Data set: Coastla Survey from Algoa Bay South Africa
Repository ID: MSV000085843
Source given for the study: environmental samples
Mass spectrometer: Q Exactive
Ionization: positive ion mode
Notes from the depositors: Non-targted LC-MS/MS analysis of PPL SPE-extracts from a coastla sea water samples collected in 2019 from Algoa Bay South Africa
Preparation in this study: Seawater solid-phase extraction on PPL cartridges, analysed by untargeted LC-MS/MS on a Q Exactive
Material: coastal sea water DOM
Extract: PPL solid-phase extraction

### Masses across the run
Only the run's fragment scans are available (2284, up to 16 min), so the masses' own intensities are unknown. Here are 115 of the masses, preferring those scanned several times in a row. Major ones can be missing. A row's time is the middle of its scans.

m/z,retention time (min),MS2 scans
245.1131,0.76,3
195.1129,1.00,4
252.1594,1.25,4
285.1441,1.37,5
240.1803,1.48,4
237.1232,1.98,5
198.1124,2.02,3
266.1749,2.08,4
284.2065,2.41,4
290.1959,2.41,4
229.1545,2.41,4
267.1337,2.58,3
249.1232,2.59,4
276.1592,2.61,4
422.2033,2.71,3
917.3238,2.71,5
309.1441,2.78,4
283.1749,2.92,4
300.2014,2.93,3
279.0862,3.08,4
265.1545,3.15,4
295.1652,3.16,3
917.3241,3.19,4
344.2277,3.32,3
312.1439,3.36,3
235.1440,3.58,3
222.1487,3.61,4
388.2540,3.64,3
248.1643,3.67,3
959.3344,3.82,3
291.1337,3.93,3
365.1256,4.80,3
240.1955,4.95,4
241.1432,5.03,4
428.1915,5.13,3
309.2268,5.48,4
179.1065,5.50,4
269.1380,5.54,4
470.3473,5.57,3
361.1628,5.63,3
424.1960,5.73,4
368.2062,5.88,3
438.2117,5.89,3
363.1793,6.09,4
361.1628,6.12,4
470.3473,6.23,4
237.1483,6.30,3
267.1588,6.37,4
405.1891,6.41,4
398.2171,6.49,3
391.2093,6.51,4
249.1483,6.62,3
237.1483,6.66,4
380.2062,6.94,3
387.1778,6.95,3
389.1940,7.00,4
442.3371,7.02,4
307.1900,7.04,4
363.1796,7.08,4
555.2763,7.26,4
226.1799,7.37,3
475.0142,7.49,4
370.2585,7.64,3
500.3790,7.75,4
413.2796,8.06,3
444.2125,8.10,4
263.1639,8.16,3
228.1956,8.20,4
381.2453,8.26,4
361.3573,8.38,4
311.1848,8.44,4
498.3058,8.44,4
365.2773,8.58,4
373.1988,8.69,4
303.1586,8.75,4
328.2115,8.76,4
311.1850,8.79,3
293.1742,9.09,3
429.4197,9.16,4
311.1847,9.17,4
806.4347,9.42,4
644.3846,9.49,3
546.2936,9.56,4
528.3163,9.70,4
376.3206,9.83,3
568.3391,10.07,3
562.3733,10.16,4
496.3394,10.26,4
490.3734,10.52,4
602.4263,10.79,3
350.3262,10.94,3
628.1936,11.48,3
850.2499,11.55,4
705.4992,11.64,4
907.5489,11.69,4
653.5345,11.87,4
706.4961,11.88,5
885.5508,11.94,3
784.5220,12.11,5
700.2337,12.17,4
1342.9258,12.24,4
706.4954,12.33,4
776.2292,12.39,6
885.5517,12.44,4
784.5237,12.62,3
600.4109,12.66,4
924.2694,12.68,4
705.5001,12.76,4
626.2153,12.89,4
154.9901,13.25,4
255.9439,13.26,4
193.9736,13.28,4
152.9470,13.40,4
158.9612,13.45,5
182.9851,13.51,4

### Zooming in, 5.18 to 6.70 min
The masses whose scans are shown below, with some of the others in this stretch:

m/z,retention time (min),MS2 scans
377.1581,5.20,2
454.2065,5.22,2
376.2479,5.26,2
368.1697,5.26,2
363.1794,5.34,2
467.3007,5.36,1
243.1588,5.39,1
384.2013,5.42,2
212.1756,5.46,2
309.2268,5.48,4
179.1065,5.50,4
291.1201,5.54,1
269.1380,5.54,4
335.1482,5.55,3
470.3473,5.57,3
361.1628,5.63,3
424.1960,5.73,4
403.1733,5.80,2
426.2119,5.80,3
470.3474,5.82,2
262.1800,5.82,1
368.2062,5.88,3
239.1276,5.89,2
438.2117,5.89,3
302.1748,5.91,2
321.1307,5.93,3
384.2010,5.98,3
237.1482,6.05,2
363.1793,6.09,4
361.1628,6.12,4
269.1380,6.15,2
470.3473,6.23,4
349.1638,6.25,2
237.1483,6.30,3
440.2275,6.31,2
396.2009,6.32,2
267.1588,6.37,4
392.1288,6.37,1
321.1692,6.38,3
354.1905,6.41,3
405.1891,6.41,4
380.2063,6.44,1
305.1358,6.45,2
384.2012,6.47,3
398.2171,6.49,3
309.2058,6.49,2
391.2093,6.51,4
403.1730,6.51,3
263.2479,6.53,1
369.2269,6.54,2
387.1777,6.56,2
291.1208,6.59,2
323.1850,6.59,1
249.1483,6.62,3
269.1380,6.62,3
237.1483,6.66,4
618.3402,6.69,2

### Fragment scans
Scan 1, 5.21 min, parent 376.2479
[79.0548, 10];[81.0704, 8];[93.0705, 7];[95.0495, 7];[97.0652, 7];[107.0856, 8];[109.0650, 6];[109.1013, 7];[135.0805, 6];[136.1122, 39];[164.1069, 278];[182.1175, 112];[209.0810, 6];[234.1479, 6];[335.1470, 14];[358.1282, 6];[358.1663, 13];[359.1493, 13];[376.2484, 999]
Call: The ion is C22H34NO4+.
Peak formulas, by exact mass:
136.1122 C9H14N+
164.1069 C10H14NO+
182.1175 C10H16NO2+ (C12H18O2 lost)
376.2484 C22H34NO4+ precursor

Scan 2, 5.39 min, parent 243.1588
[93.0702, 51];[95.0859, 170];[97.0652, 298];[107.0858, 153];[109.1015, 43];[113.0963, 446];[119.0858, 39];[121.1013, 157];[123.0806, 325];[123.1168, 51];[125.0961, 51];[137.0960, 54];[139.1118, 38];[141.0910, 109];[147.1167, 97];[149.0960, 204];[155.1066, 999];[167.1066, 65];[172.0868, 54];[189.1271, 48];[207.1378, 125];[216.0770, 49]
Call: C13H23O4+; most likely C13H22O4 as [M+H]+. No structure assigned.
Peak formulas, by exact mass:
93.0702 C7H9+ (C6H14O4 lost)
95.0859 C7H11+ (C6H12O4 lost)
97.0652 C6H9O+ (C7H14O3 lost)
107.0858 C8H11+ (C5H12O4 lost)
109.1015 C8H13+ (C5H10O4 lost)
113.0963 C7H13O+ (C6H10O3 lost)
121.1013 C9H13+ (C4H10O4 lost)
123.0806 C8H11O+ (C5H12O3 lost)
123.1168 C9H15+ (C4H8O4 lost)
125.0961 C8H13O+ (C5H10O3 lost)
137.0960 C9H13O+ (C4H10O3 lost)
141.0910 C8H13O2+ (C5H10O2 lost)
147.1167 C11H15+
149.0960 C10H13O+
155.1066 C9H15O2+ (C4H8O2 lost)
167.1066 C10H15O2+ (C3H8O2 lost)
189.1271 C13H17O+ (3 H2O lost)
207.1378 C13H19O2+ (2 H2O lost)

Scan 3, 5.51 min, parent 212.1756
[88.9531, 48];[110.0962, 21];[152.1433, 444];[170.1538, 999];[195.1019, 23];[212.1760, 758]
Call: C11H22N3O+; most likely C11H21N3O as [M+H]+. No structure assigned.
Peak formulas, by exact mass:
152.1433 C10H18N+ (CH4N2O lost)
170.1538 C10H20NO+ (CH2N2 lost)
212.1760 C11H22N3O+ precursor

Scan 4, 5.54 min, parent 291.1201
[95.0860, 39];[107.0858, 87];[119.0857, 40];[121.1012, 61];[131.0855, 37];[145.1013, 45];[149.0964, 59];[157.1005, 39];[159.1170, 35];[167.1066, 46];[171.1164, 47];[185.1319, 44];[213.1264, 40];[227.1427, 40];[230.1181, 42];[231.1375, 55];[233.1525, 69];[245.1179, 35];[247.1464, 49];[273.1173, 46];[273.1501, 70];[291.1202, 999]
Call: The ion is C14H20NaO5+. This ion alone may not settle the call.
Peak formulas, by exact mass:
95.0860 C7H11+ (C7H9NaO5 lost)
107.0858 C8H11+ (C6H9NaO5 lost)
119.0857 C9H11+ (C5H9NaO5 lost)
121.1012 C9H13+ (C5H7NaO5 lost)
131.0855 C10H11+ (C4H9NaO5 lost)
145.1013 C11H13+ (C3H7NaO5 lost)
149.0964 C10H13O+ (C4H7NaO4 lost)
157.1005 C12H13+
159.1170 C12H15+ (C2H5NaO5 lost)
167.1066 C10H15O2+ (C4H5NaO3 lost)
171.1164 C13H15+
291.1202 C14H20NaO5+ precursor

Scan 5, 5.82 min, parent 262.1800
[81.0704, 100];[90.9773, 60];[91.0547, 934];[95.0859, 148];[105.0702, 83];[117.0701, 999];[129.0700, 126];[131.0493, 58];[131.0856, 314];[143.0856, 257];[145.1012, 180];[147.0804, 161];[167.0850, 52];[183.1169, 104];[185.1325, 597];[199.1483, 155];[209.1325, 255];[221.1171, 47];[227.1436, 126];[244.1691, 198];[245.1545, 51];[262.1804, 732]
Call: The ion is C16H24NO2+.
Peak formulas, by exact mass:
81.0704 C6H9+ (C10H15NO2 lost)
91.0547 C7H7+ (C9H17NO2 lost)
95.0859 C7H11+ (C9H13NO2 lost)
105.0702 C8H9+ (C8H15NO2 lost)
117.0701 C9H9+ (C7H15NO2 lost)
129.0700 C10H9+ (C6H15NO2 lost)
131.0493 C9H7O+ (C7H17NO lost)
131.0856 C10H11+ (C6H13NO2 lost)
143.0856 C11H11+ (C5H13NO2 lost)
145.1012 C11H13+ (C5H11NO2 lost)
147.0804 C10H11O+ (C6H13NO lost)
167.0850 C13H11+
183.1169 C14H15+
185.1325 C14H17+ (C2H7NO2 lost)
199.1483 C15H19+ (CH5NO2 lost)
209.1325 C16H17+ (2 H2O + NH3 lost)
227.1436 C16H19O+ (H2O + NH3 lost)
244.1691 C16H22NO+ (H2O lost)
245.1545 C16H21O2+ (NH3 lost)
262.1804 C16H24NO2+ precursor

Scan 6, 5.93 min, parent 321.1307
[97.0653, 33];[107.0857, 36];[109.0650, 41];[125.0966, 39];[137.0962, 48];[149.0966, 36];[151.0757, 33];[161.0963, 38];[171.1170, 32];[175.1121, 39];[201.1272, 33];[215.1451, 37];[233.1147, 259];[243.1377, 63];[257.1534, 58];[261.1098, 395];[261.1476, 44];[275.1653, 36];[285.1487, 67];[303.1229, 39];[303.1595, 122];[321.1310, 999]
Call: C15H22NaO6+; most likely C15H22O6 as [M+Na]+. No structure assigned.
Peak formulas, by exact mass:
97.0653 C6H9O+
107.0857 C8H11+
109.0650 C7H9O+
125.0966 C8H13O+ (C7H9NaO5 lost)
137.0962 C9H13O+ (C6H9NaO5 lost)
149.0966 C10H13O+ (C5H9NaO5 lost)
151.0757 C9H11O2+ (C6H11NaO4 lost)
161.0963 C11H13O+ (C4H9NaO5 lost)
171.1170 C13H15+
175.1121 C12H15O+ (C3H7NaO5 lost)
201.1272 C14H17O+
233.1147 C12H18NaO3+ (C3H4O3 lost)
261.1098 C13H18NaO4+ (C2H4O2 lost)
321.1310 C15H22NaO6+ precursor

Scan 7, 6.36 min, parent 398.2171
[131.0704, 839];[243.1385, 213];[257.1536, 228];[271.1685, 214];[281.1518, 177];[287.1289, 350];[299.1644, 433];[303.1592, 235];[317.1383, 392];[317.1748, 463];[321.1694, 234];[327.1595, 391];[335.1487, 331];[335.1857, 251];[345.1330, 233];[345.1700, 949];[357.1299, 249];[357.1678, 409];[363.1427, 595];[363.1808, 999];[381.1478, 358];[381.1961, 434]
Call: C20H32NO7+; most likely C20H28O7 as [M+NH4]+. No structure assigned.
Peak formulas, by exact mass:
131.0704 C6H11O3+
257.1536 C17H21O2+
287.1289 C17H19O4+
299.1644 C19H23O3+
303.1592 C18H23O4+
317.1383 C18H21O5+
317.1748 C19H25O4+
321.1694 C18H25O5+ (C2H7NO2 lost)
327.1595 C20H23O4+
335.1487 C18H23O6+
335.1857 C19H27O5+ (CH5NO2 lost)
345.1700 C20H25O5+ (2 H2O + NH3 lost)
363.1808 C20H27O6+ (H2O + NH3 lost)

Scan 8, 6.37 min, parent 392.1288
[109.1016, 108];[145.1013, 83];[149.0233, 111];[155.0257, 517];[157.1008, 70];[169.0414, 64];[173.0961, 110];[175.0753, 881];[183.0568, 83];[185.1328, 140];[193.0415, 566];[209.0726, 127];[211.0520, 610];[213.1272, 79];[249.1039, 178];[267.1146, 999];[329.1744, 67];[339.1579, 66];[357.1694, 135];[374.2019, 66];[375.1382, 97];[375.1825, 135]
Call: By mass alone: 173.0961 C12H13O+, 149.0233 C8H5O3+, 145.1013 C11H13+, 109.1016 C8H13+.

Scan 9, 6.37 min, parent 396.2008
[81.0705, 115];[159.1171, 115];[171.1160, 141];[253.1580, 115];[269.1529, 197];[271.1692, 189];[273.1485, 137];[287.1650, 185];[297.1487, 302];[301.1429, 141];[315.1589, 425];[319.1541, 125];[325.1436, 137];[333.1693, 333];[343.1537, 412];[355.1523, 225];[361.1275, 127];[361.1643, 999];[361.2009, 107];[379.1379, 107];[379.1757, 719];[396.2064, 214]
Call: C20H30NO7+; most likely C20H26O7 as [M+NH4]+. No structure assigned.
Peak formulas, by exact mass:
81.0705 C6H9+
159.1171 C12H15+
271.1692 C18H23O2+ (C2H7NO5 lost)
273.1485 C17H21O3+ (C3H9NO4 lost)
287.1650 C18H23O3+ (C2H7NO4 lost)
297.1487 C19H21O3+
315.1589 C19H23O4+
319.1541 C18H23O5+ (C2H7NO2 lost)
325.1436 C20H21O4+
343.1537 C20H23O5+ (2 H2O + NH3 lost)
361.1643 C20H25O6+ (H2O + NH3 lost)
379.1757 C20H27O7+ (NH3 lost)
396.2064 C20H30NO7+ precursor

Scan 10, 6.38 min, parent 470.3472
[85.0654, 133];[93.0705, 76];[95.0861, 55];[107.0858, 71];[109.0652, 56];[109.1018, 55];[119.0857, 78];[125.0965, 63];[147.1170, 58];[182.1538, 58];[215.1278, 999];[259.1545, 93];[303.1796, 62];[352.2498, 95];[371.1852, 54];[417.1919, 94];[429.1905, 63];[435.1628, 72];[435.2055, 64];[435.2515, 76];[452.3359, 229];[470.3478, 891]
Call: The ion is C26H48NO6+.
Peak formulas, by exact mass:
85.0654 C5H9O+
93.0705 C7H9+
95.0861 C7H11+
107.0858 C8H11+
109.0652 C7H9O+
109.1018 C8H13+
119.0857 C9H11+
125.0965 C8H13O+
147.1170 C11H15+
182.1538 C11H20NO+
215.1278 C11H19O4+
259.1545 C13H23O5+
352.2498 C20H34NO4+ (C6H14O2 lost)
470.3478 C26H48NO6+ precursor

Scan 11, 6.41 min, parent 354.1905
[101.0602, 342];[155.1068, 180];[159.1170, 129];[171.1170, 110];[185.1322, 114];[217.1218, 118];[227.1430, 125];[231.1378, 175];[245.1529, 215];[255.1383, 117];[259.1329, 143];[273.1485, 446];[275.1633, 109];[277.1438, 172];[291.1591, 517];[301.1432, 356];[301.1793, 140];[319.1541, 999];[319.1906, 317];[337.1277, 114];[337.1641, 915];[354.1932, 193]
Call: C18H28NO6+; most likely C18H24O6 as [M+NH4]+. No structure assigned.
Peak formulas, by exact mass:
101.0602 C5H9O2+
155.1068 C9H15O2+ (C9H13NO4 lost)
159.1170 C12H15+ (C6H13NO6 lost)
171.1170 C13H15+ (C5H13NO6 lost)
185.1322 C14H17+ (C4H11NO6 lost)
227.1430 C16H19O+
231.1378 C15H19O2+ (C3H9NO4 lost)
255.1383 C17H19O2+
259.1329 C16H19O3+
273.1485 C17H21O3+
277.1438 C16H21O4+ (C2H7NO2 lost)
291.1591 C17H23O4+ (CH5NO2 lost)
301.1432 C18H21O4+ (2 H2O + NH3 lost)
319.1541 C18H23O5+ (H2O + NH3 lost)
354.1932 C18H28NO6+ precursor

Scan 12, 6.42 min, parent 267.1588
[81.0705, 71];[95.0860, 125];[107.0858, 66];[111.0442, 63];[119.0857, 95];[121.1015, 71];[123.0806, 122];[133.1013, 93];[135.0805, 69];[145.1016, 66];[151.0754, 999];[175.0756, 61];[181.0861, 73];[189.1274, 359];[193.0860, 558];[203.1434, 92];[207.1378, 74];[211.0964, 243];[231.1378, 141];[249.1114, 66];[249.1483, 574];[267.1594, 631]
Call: C15H23O4+; most likely C15H22O4 as [M+H]+. No structure assigned.
Peak formulas, by exact mass:
81.0705 C6H9+ (C9H14O4 lost)
95.0860 C7H11+ (C8H12O4 lost)
107.0858 C8H11+ (C7H12O4 lost)
111.0442 C6H7O2+ (C9H16O2 lost)
119.0857 C9H11+ (C6H12O4 lost)
121.1015 C9H13+ (C6H10O4 lost)
123.0806 C8H11O+ (C7H12O3 lost)
133.1013 C10H13+ (C5H10O4 lost)
135.0805 C9H11O+ (C6H12O3 lost)
145.1016 C11H13+ (C4H10O4 lost)
151.0754 C9H11O2+ (C6H12O2 lost)
181.0861 C10H13O3+ (C5H10O lost)
189.1274 C13H17O+ (C2H6O3 lost)
193.0860 C11H13O3+ (C4H10O lost)
203.1434 C14H19O+ (CH2O2 + H2O lost)
207.1378 C13H19O2+ (C2H4O2 lost)
211.0964 C11H15O4+ (C4H8 lost)
231.1378 C15H19O2+ (2 H2O lost)
249.1483 C15H21O3+ (H2O lost)
267.1594 C15H23O4+ precursor

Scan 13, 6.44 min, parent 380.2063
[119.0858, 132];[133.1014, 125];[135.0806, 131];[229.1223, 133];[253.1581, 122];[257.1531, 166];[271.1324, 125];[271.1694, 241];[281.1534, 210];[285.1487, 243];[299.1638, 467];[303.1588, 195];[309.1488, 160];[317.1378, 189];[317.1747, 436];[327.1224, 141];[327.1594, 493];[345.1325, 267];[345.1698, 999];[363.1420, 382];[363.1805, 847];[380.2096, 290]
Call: C20H30NO6+; most likely C20H26O6 as [M+NH4]+. No structure assigned.
Peak formulas, by exact mass:
119.0858 C9H11+
133.1014 C10H13+
135.0806 C9H11O+
229.1223 C15H17O2+ (C5H13NO4 lost)
271.1694 C18H23O2+ (C2H7NO4 lost)
281.1534 C19H21O2+
285.1487 C18H21O3+
299.1638 C19H23O3+
303.1588 C18H23O4+ (C2H7NO2 lost)
309.1488 C20H21O3+
317.1747 C19H25O4+ (CH5NO2 lost)
327.1594 C20H23O4+ (2 H2O + NH3 lost)
345.1698 C20H25O5+ (H2O + NH3 lost)
363.1805 C20H27O6+ (NH3 lost)
380.2096 C20H30NO6+ precursor

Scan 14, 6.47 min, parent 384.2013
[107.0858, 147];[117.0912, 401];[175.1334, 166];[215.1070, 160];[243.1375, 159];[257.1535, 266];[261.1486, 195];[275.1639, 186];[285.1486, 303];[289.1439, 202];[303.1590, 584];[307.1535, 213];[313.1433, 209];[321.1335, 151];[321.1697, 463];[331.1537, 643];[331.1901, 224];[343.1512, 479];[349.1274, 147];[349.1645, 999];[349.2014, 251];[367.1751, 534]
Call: C19H30NO7+; most likely C19H26O7 as [M+NH4]+. No structure assigned.
Peak formulas, by exact mass:
107.0858 C8H11+
117.0912 C6H13O2+
175.1334 C9H19O3+
257.1535 C17H21O2+
261.1486 C16H21O3+ (C3H9NO4 lost)
275.1639 C17H23O3+ (C2H7NO4 lost)
285.1486 C18H21O3+
289.1439 C17H21O4+
303.1590 C18H23O4+
313.1433 C19H21O4+
321.1335 C17H21O6+
321.1697 C18H25O5+ (CH5NO2 lost)
331.1537 C19H23O5+ (2 H2O + NH3 lost)
349.1645 C19H25O6+ (H2O + NH3 lost)
367.1751 C19H27O7+ (NH3 lost)

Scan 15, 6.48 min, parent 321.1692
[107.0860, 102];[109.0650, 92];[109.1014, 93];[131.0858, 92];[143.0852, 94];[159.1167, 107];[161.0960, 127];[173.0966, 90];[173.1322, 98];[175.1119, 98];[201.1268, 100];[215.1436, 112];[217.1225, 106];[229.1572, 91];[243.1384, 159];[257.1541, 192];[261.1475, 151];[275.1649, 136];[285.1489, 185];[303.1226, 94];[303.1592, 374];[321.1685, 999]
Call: Precursor ion composition C18H25O5+; no structure assigned.
Peak formulas, by exact mass:
107.0860 C8H11+
109.0650 C7H9O+
109.1014 C8H13+
131.0858 C10H11+ (C8H14O5 lost)
143.0852 C11H11+ (C7H14O5 lost)
159.1167 C12H15+ (C6H10O5 lost)
161.0960 C11H13O+ (C7H12O4 lost)
173.0966 C12H13O+ (C6H12O4 lost)
173.1322 C13H17+ (C5H8O5 lost)
175.1119 C12H15O+ (C6H10O4 lost)
215.1436 C15H19O+ (C3H6O4 lost)
217.1225 C14H17O2+ (C4H8O3 lost)
243.1384 C16H19O2+ (C2H6O3 lost)
257.1541 C17H21O2+ (CH2O2 + H2O lost)
275.1649 C17H23O3+ (CH2O2 lost)
285.1489 C18H21O3+ (2 H2O lost)
303.1592 C18H23O4+ (H2O lost)
321.1685 C18H25O5+ precursor

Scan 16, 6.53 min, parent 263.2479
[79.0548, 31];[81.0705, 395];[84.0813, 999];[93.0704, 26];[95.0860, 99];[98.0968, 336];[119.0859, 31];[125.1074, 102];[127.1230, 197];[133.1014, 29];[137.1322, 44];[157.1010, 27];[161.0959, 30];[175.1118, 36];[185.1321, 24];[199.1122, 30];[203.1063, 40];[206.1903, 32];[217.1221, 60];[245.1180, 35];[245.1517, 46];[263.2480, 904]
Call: The ion is C17H31N2+.
Peak formulas, by exact mass:
81.0705 C6H9+ (C11H22N2 lost)
84.0813 C5H10N+ (C12H21N lost)
95.0860 C7H11+ (C10H20N2 lost)
98.0968 C6H12N+ (C11H19N lost)
125.1074 C7H13N2+ (C10H18 lost)
127.1230 C7H15N2+ (C10H16 lost)
137.1322 C10H17+ (C7H14N2 lost)
263.2480 C17H31N2+ precursor

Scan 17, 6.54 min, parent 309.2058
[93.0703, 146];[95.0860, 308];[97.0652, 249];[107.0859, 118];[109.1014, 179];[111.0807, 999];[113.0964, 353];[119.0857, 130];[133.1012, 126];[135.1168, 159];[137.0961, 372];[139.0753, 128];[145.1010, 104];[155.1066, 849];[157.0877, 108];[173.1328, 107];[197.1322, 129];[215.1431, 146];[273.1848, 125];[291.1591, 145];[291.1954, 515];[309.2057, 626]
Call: The ion is C18H29O4+.
Peak formulas, by exact mass:
93.0703 C7H9+
95.0860 C7H11+
97.0652 C6H9O+
107.0859 C8H11+
109.1014 C8H13+
111.0807 C7H11O+ (C11H18O3 lost)
113.0964 C7H13O+ (C11H16O3 lost)
119.0857 C9H11+ (C9H18O4 lost)
133.1012 C10H13+ (C8H16O4 lost)
135.1168 C10H15+ (C8H14O4 lost)
137.0961 C9H13O+ (C9H16O3 lost)
139.0753 C8H11O2+ (C10H18O2 lost)
145.1010 C11H13+ (C7H16O4 lost)
155.1066 C9H15O2+ (C9H14O2 lost)
173.1328 C13H17+ (C5H12O4 lost)
197.1322 C15H17+
215.1431 C15H19O+
273.1848 C18H25O2+ (2 H2O lost)
291.1954 C18H27O3+ (H2O lost)
309.2057 C18H29O4+ precursor

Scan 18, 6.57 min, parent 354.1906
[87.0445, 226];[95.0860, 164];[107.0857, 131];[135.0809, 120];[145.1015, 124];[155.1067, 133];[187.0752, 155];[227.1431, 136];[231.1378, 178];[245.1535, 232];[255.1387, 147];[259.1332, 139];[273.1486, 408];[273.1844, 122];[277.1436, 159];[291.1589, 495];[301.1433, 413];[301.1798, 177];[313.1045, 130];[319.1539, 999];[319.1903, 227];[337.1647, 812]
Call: C18H28NO6+; most likely C18H24O6 as [M+NH4]+. No structure assigned.
Peak formulas, by exact mass:
87.0445 C4H7O2+
95.0860 C7H11+
107.0857 C8H11+
135.0809 C9H11O+
145.1015 C11H13+
155.1067 C9H15O2+ (C9H13NO4 lost)
187.0752 C12H11O2+
227.1431 C16H19O+
231.1378 C15H19O2+ (C3H9NO4 lost)
245.1535 C16H21O2+ (C2H7NO4 lost)
255.1387 C17H19O2+
259.1332 C16H19O3+
273.1486 C17H21O3+
277.1436 C16H21O4+ (C2H7NO2 lost)
291.1589 C17H23O4+ (CH5NO2 lost)
301.1433 C18H21O4+ (2 H2O + NH3 lost)
319.1539 C18H23O5+ (H2O + NH3 lost)
337.1647 C18H25O6+ (NH3 lost)

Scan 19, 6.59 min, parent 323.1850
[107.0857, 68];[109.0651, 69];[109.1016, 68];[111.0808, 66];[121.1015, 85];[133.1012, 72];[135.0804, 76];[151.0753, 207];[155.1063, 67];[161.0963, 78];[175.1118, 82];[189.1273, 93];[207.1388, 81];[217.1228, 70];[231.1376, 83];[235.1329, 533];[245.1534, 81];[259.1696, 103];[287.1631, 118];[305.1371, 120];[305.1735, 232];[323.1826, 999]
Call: Losses from the precursor: CH2O2 + H2O to 259.1696. By mass alone: 135.0804 C9H11O+, 133.1012 C10H13+, 121.1015 C9H13+, 111.0808 C7H11O+, 109.1016 C8H13+, 109.0651 C7H9O+, 107.0857 C8H11+.

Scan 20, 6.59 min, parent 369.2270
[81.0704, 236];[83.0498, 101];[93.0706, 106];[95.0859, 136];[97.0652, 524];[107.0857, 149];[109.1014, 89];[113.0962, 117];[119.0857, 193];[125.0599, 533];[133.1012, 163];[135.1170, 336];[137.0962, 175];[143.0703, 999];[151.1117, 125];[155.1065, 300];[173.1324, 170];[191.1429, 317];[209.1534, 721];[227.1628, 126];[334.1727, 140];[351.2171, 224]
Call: C20H33O6+; most likely C20H32O6 as [M+H]+. No structure assigned.
Peak formulas, by exact mass:
81.0704 C6H9+
83.0498 C5H7O+
93.0706 C7H9+
95.0859 C7H11+
97.0652 C6H9O+
107.0857 C8H11+
109.1014 C8H13+
113.0962 C7H13O+
119.0857 C9H11+
125.0599 C7H9O2+
133.1012 C10H13+
135.1170 C10H15+
137.0962 C9H13O+
143.0703 C7H11O3+
151.1117 C10H15O+
155.1065 C9H15O2+
173.1324 C13H17+ (C7H16O6 lost)
191.1429 C13H19O+ (C7H14O5 lost)
209.1534 C13H21O2+ (C7H12O4 lost)
351.2171 C20H31O5+ (H2O lost)

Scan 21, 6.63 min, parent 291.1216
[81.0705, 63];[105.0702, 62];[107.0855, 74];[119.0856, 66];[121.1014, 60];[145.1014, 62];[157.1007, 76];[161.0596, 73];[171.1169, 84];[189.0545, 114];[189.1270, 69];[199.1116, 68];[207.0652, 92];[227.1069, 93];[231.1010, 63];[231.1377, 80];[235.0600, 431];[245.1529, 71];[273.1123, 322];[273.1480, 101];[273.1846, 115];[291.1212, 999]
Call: Losses from the precursor: H2O to 273.1123, C4H8 to 235.0600, C2H4O2 to 231.1010, CH2O2 + H2O to 227.1069. By mass alone: 171.1169 C13H15+, 145.1014 C11H13+, 121.1014 C9H13+, 119.0856 C9H11+, 107.0855 C8H11+, 105.0702 C8H9+, 81.0705 C6H9+.

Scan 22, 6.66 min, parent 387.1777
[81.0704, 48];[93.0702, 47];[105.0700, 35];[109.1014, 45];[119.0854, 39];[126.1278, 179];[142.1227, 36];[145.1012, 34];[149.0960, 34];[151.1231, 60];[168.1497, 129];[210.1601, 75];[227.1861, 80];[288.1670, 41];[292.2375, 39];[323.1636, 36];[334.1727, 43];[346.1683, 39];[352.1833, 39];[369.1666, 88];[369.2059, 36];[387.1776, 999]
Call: C20H28NaO6+; most likely C20H28O6 as [M+Na]+. No structure assigned.

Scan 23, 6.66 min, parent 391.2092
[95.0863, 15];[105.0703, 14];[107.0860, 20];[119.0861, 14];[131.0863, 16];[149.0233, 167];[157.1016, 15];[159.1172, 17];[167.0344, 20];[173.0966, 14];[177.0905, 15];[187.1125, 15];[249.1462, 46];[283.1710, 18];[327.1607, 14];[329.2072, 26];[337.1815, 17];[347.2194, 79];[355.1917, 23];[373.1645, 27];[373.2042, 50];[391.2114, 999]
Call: Appears at about the same time as scan 20, and the two masses fit one molecule, C20H32O6, as [M+H]+ there and [M+Na]+ here. So this ion is probably C20H32NaO6+.
Peak formulas, by exact mass:
95.0863 C7H11+
105.0703 C8H9+
107.0860 C8H11+
119.0861 C9H11+
131.0863 C10H11+
149.0233 C8H5O3+
157.1016 C12H13+
159.1172 C12H15+
167.0344 C8H7O4+
173.0966 C12H13O+
177.0905 C11H13O2+
187.1125 C13H15O+
249.1462 C13H22NaO3+ (C7H10O3 lost)
347.2194 C19H32NaO4+ (CO2 lost)
391.2114 C20H32NaO6+ precursor

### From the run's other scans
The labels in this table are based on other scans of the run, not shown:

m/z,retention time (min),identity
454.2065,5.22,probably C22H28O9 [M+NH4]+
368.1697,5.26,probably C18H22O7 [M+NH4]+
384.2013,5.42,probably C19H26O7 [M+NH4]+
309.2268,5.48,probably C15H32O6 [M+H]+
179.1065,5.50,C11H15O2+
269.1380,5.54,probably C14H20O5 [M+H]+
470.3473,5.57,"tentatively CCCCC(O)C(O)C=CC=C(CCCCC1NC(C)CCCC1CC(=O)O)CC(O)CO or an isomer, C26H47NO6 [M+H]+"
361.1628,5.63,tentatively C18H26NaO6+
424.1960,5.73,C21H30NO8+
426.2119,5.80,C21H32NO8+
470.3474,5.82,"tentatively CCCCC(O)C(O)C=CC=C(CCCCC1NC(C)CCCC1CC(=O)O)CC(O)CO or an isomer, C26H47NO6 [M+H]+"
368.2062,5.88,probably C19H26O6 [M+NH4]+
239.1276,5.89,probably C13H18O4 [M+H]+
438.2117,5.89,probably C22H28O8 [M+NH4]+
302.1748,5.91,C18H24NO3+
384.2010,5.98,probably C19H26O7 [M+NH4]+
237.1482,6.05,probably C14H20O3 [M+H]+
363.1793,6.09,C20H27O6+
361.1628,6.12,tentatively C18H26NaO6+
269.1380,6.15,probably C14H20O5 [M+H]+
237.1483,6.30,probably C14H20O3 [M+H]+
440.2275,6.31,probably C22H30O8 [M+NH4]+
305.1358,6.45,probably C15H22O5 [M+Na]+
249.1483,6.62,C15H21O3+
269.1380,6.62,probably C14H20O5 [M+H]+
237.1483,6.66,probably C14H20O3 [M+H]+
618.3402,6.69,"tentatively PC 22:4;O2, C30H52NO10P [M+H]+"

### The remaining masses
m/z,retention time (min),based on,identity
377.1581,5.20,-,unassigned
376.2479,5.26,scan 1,C22H34NO4+
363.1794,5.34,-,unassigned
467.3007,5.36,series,"probably a PEG-type polymer or detergent, one of a series with steps of C2H4O"
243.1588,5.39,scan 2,probably C13H22O4 [M+H]+
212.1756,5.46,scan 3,probably C11H21N3O [M+H]+
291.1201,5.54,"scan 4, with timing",probably [M+Na]+ of the molecule that gives 269.1380 (C14H20O5)
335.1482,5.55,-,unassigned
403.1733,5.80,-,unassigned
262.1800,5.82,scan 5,C16H24NO2+
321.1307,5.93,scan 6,probably C15H22O6 [M+Na]+
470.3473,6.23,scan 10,C26H48NO6+
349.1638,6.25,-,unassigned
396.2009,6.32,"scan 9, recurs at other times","probably C20H26O7 [M+NH4]+ (perhaps background, or a peak's tail)"
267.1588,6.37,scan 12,probably C15H22O4 [M+H]+
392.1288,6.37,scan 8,unassigned
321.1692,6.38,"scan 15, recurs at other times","C18H25O5+ (perhaps background, or a peak's tail)"
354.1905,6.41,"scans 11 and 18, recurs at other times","probably C18H24O6 [M+NH4]+ (perhaps background, or a peak's tail)"
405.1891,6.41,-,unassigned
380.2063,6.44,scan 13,probably C20H26O6 [M+NH4]+
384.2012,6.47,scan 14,probably C19H26O7 [M+NH4]+
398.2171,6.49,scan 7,probably C20H28O7 [M+NH4]+
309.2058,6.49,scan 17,C18H29O4+
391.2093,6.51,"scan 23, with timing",probably [M+Na]+ of the molecule that gives 369.2269 (C20H32O6)
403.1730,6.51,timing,probably [M+Na]+ of the molecule that gives 398.2171 (C20H28O7)
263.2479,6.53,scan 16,C17H31N2+
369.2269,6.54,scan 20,probably C20H32O6 [M+H]+
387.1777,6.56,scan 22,probably C20H28O6 [M+Na]+
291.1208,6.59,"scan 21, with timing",probably [M+Na]+ of the molecule that gives 269.1380 (C14H20O5)
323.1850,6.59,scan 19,unassigned

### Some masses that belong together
- At 5.54 min, 2 masses probably come from one molecule, C14H20O5: 269.1380 [M+H]+ and 291.1201 [M+Na]+.
- At 6.49 min, 2 masses probably come from one molecule, C20H28O7: 398.2171 [M+NH4]+ and 403.1730 [M+Na]+.
- At 6.54 min, 2 masses probably come from one molecule, C20H32O6: 369.2269 [M+H]+ and 391.2093 [M+Na]+.
- At 6.62 min, 2 masses probably come from one molecule, C14H20O5: 269.1380 [M+H]+ and 291.1208 [M+Na]+.